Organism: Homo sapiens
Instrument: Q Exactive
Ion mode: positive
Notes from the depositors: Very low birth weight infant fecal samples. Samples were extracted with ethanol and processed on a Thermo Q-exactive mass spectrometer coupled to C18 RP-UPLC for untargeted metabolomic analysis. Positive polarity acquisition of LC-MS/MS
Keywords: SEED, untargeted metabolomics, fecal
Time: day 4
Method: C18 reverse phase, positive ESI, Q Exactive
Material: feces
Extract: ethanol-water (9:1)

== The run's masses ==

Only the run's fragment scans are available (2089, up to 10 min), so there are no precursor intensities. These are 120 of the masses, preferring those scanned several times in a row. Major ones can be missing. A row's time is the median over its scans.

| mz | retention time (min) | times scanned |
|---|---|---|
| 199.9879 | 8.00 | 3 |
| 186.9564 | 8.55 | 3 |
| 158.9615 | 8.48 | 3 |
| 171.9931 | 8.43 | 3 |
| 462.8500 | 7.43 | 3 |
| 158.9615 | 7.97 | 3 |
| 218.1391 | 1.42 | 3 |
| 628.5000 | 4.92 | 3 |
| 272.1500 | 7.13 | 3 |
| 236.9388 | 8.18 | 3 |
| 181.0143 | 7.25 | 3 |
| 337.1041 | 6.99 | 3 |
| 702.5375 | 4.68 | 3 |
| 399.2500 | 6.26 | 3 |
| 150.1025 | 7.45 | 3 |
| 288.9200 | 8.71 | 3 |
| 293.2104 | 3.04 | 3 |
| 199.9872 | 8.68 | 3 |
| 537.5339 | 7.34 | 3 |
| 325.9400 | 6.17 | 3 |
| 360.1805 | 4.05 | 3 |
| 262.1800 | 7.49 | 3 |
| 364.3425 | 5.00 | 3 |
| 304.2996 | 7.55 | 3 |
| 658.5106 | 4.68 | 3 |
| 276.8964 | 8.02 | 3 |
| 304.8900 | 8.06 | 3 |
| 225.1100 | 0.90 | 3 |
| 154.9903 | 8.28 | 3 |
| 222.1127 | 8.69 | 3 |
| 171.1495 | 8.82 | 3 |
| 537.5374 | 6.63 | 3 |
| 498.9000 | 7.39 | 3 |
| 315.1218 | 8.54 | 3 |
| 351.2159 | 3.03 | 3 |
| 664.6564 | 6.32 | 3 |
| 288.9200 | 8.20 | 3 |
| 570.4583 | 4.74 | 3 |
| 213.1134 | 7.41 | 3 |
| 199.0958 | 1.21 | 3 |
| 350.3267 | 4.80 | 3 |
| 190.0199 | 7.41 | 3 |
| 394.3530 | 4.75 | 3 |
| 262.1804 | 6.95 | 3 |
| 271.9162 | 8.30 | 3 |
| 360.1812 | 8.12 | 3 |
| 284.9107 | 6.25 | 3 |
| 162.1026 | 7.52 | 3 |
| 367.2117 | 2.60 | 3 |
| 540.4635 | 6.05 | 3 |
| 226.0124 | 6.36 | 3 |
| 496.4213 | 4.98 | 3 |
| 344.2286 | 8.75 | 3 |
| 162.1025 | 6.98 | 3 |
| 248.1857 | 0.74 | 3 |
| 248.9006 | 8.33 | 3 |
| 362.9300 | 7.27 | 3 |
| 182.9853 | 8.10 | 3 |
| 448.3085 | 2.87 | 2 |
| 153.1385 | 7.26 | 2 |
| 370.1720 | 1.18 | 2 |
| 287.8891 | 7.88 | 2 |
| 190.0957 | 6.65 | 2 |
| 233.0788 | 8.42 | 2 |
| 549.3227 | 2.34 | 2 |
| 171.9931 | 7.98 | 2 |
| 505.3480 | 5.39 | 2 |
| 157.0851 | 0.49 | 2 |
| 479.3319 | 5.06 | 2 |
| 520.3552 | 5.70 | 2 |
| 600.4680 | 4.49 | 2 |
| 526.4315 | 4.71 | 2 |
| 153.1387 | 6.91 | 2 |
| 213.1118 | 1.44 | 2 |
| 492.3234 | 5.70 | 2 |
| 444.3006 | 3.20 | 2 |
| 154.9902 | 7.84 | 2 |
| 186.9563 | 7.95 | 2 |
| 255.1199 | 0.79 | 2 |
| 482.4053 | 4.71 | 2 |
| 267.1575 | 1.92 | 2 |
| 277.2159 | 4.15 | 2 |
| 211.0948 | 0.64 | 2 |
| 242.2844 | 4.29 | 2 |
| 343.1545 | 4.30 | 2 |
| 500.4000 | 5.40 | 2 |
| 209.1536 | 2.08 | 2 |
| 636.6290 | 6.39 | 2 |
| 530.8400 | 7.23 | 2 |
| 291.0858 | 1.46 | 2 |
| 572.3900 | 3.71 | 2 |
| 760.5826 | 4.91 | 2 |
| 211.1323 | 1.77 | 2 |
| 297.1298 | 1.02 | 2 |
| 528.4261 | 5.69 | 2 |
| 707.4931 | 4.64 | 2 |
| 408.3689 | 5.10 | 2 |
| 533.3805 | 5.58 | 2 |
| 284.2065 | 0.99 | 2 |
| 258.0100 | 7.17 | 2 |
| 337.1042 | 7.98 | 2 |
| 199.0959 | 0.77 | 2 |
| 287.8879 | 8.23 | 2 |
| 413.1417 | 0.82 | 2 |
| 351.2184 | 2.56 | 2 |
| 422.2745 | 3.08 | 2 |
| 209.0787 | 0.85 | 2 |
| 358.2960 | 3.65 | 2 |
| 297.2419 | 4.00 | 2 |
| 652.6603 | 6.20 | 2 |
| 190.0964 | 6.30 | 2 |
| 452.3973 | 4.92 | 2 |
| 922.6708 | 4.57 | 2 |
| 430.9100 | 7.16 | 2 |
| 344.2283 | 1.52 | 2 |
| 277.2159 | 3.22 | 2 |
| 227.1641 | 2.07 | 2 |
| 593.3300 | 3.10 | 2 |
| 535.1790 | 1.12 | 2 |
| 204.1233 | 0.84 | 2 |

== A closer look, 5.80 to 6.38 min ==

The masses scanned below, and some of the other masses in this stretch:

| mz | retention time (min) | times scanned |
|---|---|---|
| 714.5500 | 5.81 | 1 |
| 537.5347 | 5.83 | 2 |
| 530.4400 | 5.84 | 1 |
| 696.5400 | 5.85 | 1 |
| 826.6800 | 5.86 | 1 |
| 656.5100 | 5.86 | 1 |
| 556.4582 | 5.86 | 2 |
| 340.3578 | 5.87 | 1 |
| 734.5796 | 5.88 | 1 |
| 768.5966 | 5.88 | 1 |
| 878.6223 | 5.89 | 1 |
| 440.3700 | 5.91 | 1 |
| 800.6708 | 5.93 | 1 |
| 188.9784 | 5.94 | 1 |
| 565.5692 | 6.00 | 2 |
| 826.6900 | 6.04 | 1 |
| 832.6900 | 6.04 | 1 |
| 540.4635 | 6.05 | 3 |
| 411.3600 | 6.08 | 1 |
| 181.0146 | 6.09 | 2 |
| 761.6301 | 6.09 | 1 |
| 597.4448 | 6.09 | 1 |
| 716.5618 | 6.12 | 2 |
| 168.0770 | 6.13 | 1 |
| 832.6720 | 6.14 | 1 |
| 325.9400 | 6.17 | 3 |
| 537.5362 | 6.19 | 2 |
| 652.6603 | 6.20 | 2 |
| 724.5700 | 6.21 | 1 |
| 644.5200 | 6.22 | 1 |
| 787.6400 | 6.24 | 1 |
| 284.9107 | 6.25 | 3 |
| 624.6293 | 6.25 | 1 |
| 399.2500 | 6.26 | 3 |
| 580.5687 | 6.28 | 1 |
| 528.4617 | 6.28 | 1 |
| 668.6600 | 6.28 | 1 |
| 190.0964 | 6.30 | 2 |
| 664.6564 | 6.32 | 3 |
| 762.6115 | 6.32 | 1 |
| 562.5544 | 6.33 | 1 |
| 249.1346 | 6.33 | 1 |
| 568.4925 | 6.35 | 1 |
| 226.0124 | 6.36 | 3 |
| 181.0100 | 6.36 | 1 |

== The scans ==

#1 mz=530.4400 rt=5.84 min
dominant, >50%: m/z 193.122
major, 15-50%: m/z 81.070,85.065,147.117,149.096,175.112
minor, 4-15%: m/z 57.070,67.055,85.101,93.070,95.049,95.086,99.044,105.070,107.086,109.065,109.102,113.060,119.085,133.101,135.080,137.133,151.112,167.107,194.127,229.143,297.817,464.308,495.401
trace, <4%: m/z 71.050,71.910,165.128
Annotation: Likely formula C30H56O6 ([M+NH4]+, ion C30H60NO6+).
Fragment ions: m/z 229.143 C12H21O4+; m/z 193.122 C12H17O2+; m/z 175.112 C12H15O+; m/z 167.107 C10H15O2+; m/z 151.112 C10H15O+; m/z 149.096 C10H13O+; m/z 147.117 C11H15+; m/z 137.133 C10H17+; m/z 135.080 C9H11O+; m/z 133.101 C10H13+; m/z 119.085 C9H11+; m/z 113.060 C6H9O2+; m/z 109.102 C8H13+; m/z 109.065 C7H9O+; m/z 107.086 C8H11+; m/z 105.070 C8H9+; m/z 99.044 C5H7O2+; m/z 95.086 C7H11+; m/z 95.049 C6H7O+; m/z 93.070 C7H9+; m/z 85.101 C6H13+; m/z 85.065 C5H9O+; m/z 81.070 C6H9+; m/z 67.055 C5H7+; m/z 57.070 C4H9+

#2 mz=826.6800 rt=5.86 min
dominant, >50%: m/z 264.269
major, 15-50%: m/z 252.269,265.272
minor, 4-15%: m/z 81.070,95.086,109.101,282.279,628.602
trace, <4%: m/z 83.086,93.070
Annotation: Likely the lipid HexCer 42:2;O3 (C48H91NO9, [M+H]+).
Fragment ions: m/z 628.602 C42H78NO2+; m/z 282.279 C18H36NO+; m/z 264.269 C18H34N+; m/z 252.269 C17H34N+; m/z 109.101 C8H13+; m/z 95.086 C7H11+; m/z 81.070 C6H9+

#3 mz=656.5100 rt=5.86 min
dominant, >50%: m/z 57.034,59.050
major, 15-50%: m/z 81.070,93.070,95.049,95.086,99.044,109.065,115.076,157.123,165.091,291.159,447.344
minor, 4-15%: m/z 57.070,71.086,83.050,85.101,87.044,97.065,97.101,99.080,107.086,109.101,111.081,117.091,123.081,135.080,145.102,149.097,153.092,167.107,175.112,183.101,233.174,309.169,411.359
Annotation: Ranked ion formulas (unconfirmed): C37H70NO8+ 0.58. If C37H70NO8+: fragments: 309.169 C17H25O5+, 291.159 C17H23O4+, 233.174 C12H25O4+, 183.101 C10H15O3+, 175.112 C12H15O+, 167.107 C10H15O2+, 165.091 C10H13O2+, 157.123 C9H17O2+, 153.092 C9H13O2+, 149.097 C10H13O+, 145.102 C11H13+, 135.080 C9H11O+, 123.081 C8H11O+, 117.091 C6H13O2+, 115.076 C6H11O2+, 111.081 C7H11O+, 109.101 C8H13+, 109.065 C7H9O+, 107.086 C8H11+, 99.080 C6H11O+, 99.044 C5H7O2+, 97.101 C7H13+, 97.065 C6H9O+, 95.086 C7H11+, 95.049 C6H7O+, 93.070 C7H9+, 87.044 C4H7O2+, 85.101 C6H13+, 83.050 C5H7O+, 81.070 C6H9+, 71.086 C5H11+, 59.050 C3H7O+, 57.070 C4H9+, 57.034 C3H5O+. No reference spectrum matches.

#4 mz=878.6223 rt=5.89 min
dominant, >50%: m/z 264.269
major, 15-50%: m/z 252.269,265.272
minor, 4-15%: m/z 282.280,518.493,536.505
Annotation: A weak lead: Hex2Cer 34:1;O3, C46H87NO14, [M+H]+.
Fragment ions: m/z 536.505 C34H66NO3+; m/z 518.493 C34H64NO2+; m/z 282.280 C18H36NO+; m/z 264.269 C18H34N+; m/z 252.269 C17H34N+

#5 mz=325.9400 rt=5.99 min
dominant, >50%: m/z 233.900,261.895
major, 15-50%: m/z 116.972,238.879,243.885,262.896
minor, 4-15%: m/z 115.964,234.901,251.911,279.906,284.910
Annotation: Reads as inorganic or metal-containing ion.

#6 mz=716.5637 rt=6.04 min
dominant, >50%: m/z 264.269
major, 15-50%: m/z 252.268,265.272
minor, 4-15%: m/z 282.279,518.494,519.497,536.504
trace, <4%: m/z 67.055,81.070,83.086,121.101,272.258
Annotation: Likely the lipid HexCer 34:1;O3 (C40H77NO9, [M+H]+).
Fragment ions: m/z 536.504 C34H66NO3+; m/z 518.494 C34H64NO2+; m/z 282.279 C18H36NO+; m/z 264.269 C18H34N+; m/z 252.268 C17H34N+

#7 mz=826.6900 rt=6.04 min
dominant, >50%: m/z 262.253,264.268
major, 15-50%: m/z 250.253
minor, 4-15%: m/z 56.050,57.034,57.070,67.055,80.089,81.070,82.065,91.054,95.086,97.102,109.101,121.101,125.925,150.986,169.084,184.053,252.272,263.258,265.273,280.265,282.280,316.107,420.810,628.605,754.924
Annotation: By mass alone: 109.101 C8H13+, 97.102 C7H13+, 95.086 C7H11+, 91.054 C7H7+, 81.070 C6H9+, 56.050 C3H6N+. No formula scored well. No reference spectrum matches.

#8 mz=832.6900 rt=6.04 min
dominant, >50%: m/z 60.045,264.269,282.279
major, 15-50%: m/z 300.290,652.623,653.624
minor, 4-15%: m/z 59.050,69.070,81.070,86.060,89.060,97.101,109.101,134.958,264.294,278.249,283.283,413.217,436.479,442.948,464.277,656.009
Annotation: By mass alone: 109.101 C8H13+, 97.101 C7H13+, 89.060 C4H9O2+, 86.060 C4H8NO+, 81.070 C6H9+, 69.070 C5H9+, 60.045 C2H6NO+, 59.050 C3H7O+. No formula scored well. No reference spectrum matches.

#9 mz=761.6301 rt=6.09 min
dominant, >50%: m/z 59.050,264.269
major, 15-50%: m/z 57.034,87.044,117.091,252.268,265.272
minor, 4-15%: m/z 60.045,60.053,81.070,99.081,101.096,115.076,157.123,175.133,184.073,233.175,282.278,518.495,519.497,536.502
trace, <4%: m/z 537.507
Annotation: A weak lead: HexCer 36:1;O3, C42H81NO9, [M+NH4]+.
Fragment ions: m/z 536.502 C34H66NO3+; m/z 282.278 C18H36NO+; m/z 264.269 C18H34N+; m/z 252.268 C17H34N+; m/z 233.175 C12H25O4+; m/z 175.133 C9H19O3+; m/z 157.123 C9H17O2+; m/z 117.091 C6H13O2+; m/z 115.076 C6H11O2+; m/z 101.096 C6H13O+; m/z 99.081 C6H11O+; m/z 87.044 C4H7O2+; m/z 81.070 C6H9+; m/z 60.045 C2H6NO+; m/z 59.050 C3H7O+; m/z 57.034 C3H5O+

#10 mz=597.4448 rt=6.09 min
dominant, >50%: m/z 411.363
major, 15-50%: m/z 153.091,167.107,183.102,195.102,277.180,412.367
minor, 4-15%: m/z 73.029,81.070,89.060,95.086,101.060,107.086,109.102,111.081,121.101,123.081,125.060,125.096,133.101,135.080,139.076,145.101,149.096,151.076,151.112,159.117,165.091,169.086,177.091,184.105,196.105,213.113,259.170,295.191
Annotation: By mass alone: 145.101 C11H13+, 133.101 C10H13+, 109.102 C8H13+, 107.086 C8H11+, 95.086 C7H11+, 89.060 C4H9O2+, 81.070 C6H9+, 73.029 C3H5O2+. No formula scored well. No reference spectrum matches.

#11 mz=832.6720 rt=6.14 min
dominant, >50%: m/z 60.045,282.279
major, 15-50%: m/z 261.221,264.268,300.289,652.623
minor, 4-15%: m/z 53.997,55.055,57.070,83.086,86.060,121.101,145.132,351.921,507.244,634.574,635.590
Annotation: By mass alone: 86.060 C4H8NO+, 83.086 C6H11+, 60.045 C2H6NO+, 57.070 C4H9+, 55.055 C4H7+. No formula scored well. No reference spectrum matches.

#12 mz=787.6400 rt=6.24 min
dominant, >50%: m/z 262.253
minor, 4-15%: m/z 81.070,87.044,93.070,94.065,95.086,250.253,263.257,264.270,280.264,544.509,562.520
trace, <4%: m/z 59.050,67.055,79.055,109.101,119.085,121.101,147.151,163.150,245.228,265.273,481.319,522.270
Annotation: Likely the lipid HexCer 38:2;O3 (C44H83NO9, [M+NH4]+).
Fragment ions: m/z 562.520 C36H68NO3+; m/z 280.264 C18H34NO+; m/z 264.270 C18H34N+; m/z 262.253 C18H32N+; m/z 250.253 C17H32N+; m/z 95.086 C7H11+; m/z 94.065 C6H8N+; m/z 93.070 C7H9+; m/z 87.044 C4H7O2+; m/z 81.070 C6H9+

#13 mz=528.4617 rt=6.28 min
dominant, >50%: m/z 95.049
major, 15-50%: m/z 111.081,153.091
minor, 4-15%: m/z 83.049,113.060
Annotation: Tentative composition C31H62NO5+. Another ion of the same compound would help confirm this.
Fragment ions: m/z 153.091 C9H13O2+; m/z 113.060 C6H9O2+; m/z 111.081 C7H11O+; m/z 95.049 C6H7O+; m/z 83.049 C5H7O+

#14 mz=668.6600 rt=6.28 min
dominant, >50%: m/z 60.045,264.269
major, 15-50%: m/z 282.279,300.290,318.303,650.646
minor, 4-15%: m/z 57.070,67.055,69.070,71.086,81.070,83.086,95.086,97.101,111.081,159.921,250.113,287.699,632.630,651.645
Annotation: A weak lead: Cer 42:0;O3, C42H85NO4, [M+H]+.
Fragment ions: m/z 650.646 C42H84NO3+; m/z 300.290 C18H38NO2+; m/z 282.279 C18H36NO+; m/z 264.269 C18H34N+; m/z 111.081 C7H11O+; m/z 97.101 C7H13+; m/z 95.086 C7H11+; m/z 83.086 C6H11+; m/z 81.070 C6H9+; m/z 71.086 C5H11+; m/z 69.070 C5H9+; m/z 67.055 C5H7+; m/z 60.045 C2H6NO+; m/z 57.070 C4H9+

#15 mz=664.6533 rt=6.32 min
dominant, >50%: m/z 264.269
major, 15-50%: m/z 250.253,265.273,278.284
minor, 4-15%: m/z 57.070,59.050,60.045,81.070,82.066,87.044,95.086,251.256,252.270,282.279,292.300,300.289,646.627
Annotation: By mass alone: 82.066 C5H8N+, 81.070 C6H9+, 60.045 C2H6NO+, 59.050 C3H7O+, 57.070 C4H9+. No formula scored well. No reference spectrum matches.

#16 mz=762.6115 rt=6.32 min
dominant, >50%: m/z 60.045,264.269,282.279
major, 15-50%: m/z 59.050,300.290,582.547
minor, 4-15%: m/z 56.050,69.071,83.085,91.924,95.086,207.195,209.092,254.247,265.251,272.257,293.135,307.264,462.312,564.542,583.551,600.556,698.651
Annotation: [M+H]+ of HexCer 36:0;O4, C42H83NO10.
Fragment ions: m/z 600.556 C36H74NO5+; m/z 582.547 C36H72NO4+; m/z 307.264 C20H35O2+; m/z 300.290 C18H38NO2+; m/z 282.279 C18H36NO+; m/z 272.257 C16H34NO2+; m/z 265.251 C18H33O+; m/z 264.269 C18H34N+; m/z 254.247 C16H32NO+; m/z 95.086 C7H11+; m/z 83.085 C6H11+; m/z 69.071 C5H9+; m/z 60.045 C2H6NO+; m/z 59.050 C3H7O+; m/z 56.050 C3H6N+

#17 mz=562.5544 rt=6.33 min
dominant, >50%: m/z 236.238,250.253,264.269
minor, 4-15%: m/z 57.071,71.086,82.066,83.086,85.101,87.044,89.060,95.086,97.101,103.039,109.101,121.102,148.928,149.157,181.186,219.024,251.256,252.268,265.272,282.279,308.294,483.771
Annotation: Level 3: Cer 37:1;O2 | C37H73NO3 | [M+H-H2O]+.
Fragment ions: m/z 308.294 C20H38NO+; m/z 282.279 C18H36NO+; m/z 264.269 C18H34N+; m/z 252.268 C17H34N+; m/z 250.253 C17H32N+; m/z 236.238 C16H30N+; m/z 109.101 C8H13+; m/z 97.101 C7H13+; m/z 95.086 C7H11+; m/z 87.044 C4H7O2+; m/z 85.101 C6H13+; m/z 83.086 C6H11+; m/z 82.066 C5H8N+; m/z 71.086 C5H11+; m/z 57.071 C4H9+

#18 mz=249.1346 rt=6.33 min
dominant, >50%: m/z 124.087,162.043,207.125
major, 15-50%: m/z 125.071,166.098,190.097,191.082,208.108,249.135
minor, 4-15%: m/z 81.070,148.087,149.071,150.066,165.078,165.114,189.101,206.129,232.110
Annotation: The ion is C12H17N4O2+. Another ion of the same compound would help confirm this.
Fragment ions: m/z 249.135 C12H17N4O2+ precursor; m/z 232.110 C12H14N3O2+; m/z 208.108 C10H14N3O2+; m/z 207.125 C10H15N4O+; m/z 206.129 C11H16N3O+; m/z 191.082 C10H11N2O2+; m/z 190.097 C10H12N3O+; m/z 189.101 C11H13N2O+; m/z 166.098 C8H12N3O+; m/z 165.114 C8H13N4+; m/z 165.078 C7H9N4O+; m/z 162.043 C8H6N2O2+•; m/z 150.066 C7H8N3O+; m/z 149.071 C8H9N2O+; m/z 148.087 C8H10N3+; m/z 125.071 C6H9N2O+; m/z 124.087 C6H10N3+; m/z 81.070 C6H9+

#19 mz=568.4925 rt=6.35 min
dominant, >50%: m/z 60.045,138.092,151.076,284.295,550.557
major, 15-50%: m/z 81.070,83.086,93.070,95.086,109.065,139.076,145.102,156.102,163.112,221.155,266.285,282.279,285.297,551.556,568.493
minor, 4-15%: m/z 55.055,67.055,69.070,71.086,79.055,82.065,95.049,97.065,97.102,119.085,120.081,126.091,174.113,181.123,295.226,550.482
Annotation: Formula only (level 4): C34H65NO5, [M+H]+.
Fragment ions: m/z 568.493 C34H66NO5+ precursor; m/z 550.482 C34H64NO4+; m/z 295.226 C18H31O3+; m/z 284.295 C18H38NO+; m/z 282.279 C18H36NO+; m/z 266.285 C18H36N+; m/z 221.155 C14H21O2+; m/z 181.123 C11H17O2+; m/z 174.113 C8H16NO3+; m/z 163.112 C11H15O+; m/z 156.102 C8H14NO2+; m/z 151.076 C9H11O2+; m/z 145.102 C11H13+; m/z 139.076 C8H11O2+; m/z 138.092 C8H12NO+; m/z 126.091 C7H12NO+; m/z 120.081 C8H10N+; m/z 119.085 C9H11+; m/z 109.065 C7H9O+; m/z 97.102 C7H13+; m/z 97.065 C6H9O+; m/z 95.086 C7H11+; m/z 95.049 C6H7O+; m/z 93.070 C7H9+; m/z 83.086 C6H11+; m/z 82.065 C5H8N+; m/z 81.070 C6H9+; m/z 79.055 C6H7+; m/z 71.086 C5H11+; m/z 69.070 C5H9+; m/z 67.055 C5H7+; m/z 60.045 C2H6NO+; m/z 55.055 C4H7+

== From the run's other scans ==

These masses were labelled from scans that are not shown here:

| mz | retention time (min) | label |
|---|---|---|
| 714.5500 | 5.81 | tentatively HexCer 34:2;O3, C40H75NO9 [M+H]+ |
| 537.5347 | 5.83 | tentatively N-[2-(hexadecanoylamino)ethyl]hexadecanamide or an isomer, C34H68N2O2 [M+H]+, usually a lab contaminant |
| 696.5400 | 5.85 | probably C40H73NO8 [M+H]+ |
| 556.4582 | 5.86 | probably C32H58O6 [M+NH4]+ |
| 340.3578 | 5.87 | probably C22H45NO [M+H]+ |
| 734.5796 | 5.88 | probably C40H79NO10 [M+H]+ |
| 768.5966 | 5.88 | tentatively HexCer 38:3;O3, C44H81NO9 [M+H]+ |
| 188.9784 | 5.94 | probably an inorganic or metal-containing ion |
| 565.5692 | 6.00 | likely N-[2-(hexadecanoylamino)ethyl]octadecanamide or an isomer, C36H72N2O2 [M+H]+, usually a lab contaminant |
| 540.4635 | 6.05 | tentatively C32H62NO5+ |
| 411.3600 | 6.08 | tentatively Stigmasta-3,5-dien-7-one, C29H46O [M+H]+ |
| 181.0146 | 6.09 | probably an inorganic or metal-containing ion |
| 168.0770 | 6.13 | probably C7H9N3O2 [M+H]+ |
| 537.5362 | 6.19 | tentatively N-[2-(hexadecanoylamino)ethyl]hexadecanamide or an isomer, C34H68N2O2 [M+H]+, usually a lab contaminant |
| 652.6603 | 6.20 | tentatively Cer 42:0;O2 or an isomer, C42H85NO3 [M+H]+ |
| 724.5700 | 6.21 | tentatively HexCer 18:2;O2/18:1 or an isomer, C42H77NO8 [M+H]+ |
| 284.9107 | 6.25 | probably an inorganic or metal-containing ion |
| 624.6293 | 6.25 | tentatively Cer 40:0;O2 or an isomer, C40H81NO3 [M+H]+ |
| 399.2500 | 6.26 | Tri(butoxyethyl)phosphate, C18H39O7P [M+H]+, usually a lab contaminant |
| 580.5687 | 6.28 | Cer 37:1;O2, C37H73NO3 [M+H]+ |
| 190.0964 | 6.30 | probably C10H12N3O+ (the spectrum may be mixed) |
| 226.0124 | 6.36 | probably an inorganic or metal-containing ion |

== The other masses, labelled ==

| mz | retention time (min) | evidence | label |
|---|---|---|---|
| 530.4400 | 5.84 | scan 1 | probably C30H56O6 [M+NH4]+ |
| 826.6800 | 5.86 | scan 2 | likely HexCer 42:2;O3, C48H91NO9 [M+H]+ |
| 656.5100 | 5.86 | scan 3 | no label |
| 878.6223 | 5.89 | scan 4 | tentatively Hex2Cer 34:1;O3, C46H87NO14 [M+H]+ |
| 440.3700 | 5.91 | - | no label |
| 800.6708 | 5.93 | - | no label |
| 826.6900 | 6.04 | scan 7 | no label |
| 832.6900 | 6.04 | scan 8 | no label |
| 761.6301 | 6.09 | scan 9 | tentatively HexCer 36:1;O3, C42H81NO9 [M+NH4]+ |
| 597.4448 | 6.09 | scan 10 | no label |
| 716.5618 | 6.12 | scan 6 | likely HexCer 34:1;O3, C40H77NO9 [M+H]+ |
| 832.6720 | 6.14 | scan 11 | no label |
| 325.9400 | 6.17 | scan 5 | probably an inorganic or metal-containing ion |
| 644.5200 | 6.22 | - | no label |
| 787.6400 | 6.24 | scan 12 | likely HexCer 38:2;O3, C44H83NO9 [M+NH4]+ |
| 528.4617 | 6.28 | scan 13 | tentatively C31H62NO5+ |
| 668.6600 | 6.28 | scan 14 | tentatively Cer 42:0;O3, C42H85NO4 [M+H]+ |
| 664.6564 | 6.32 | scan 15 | no label |
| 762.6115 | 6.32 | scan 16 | HexCer 36:0;O4, C42H83NO10 [M+H]+ |
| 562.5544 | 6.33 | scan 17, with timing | probably [M+H-H2O]+ of the molecule that gives 580.5687 (Cer 37:1;O2) |
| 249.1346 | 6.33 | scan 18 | probably C12H17N4O2+ |
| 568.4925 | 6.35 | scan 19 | probably C34H65NO5 [M+H]+ |
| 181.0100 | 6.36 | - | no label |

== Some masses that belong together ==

- At 6.28 min, 2 masses probably come from one molecule, Cer 37:1;O2 (C37H73NO3): 580.5687 [M+H]+ and 562.5544 [M+H-H2O]+.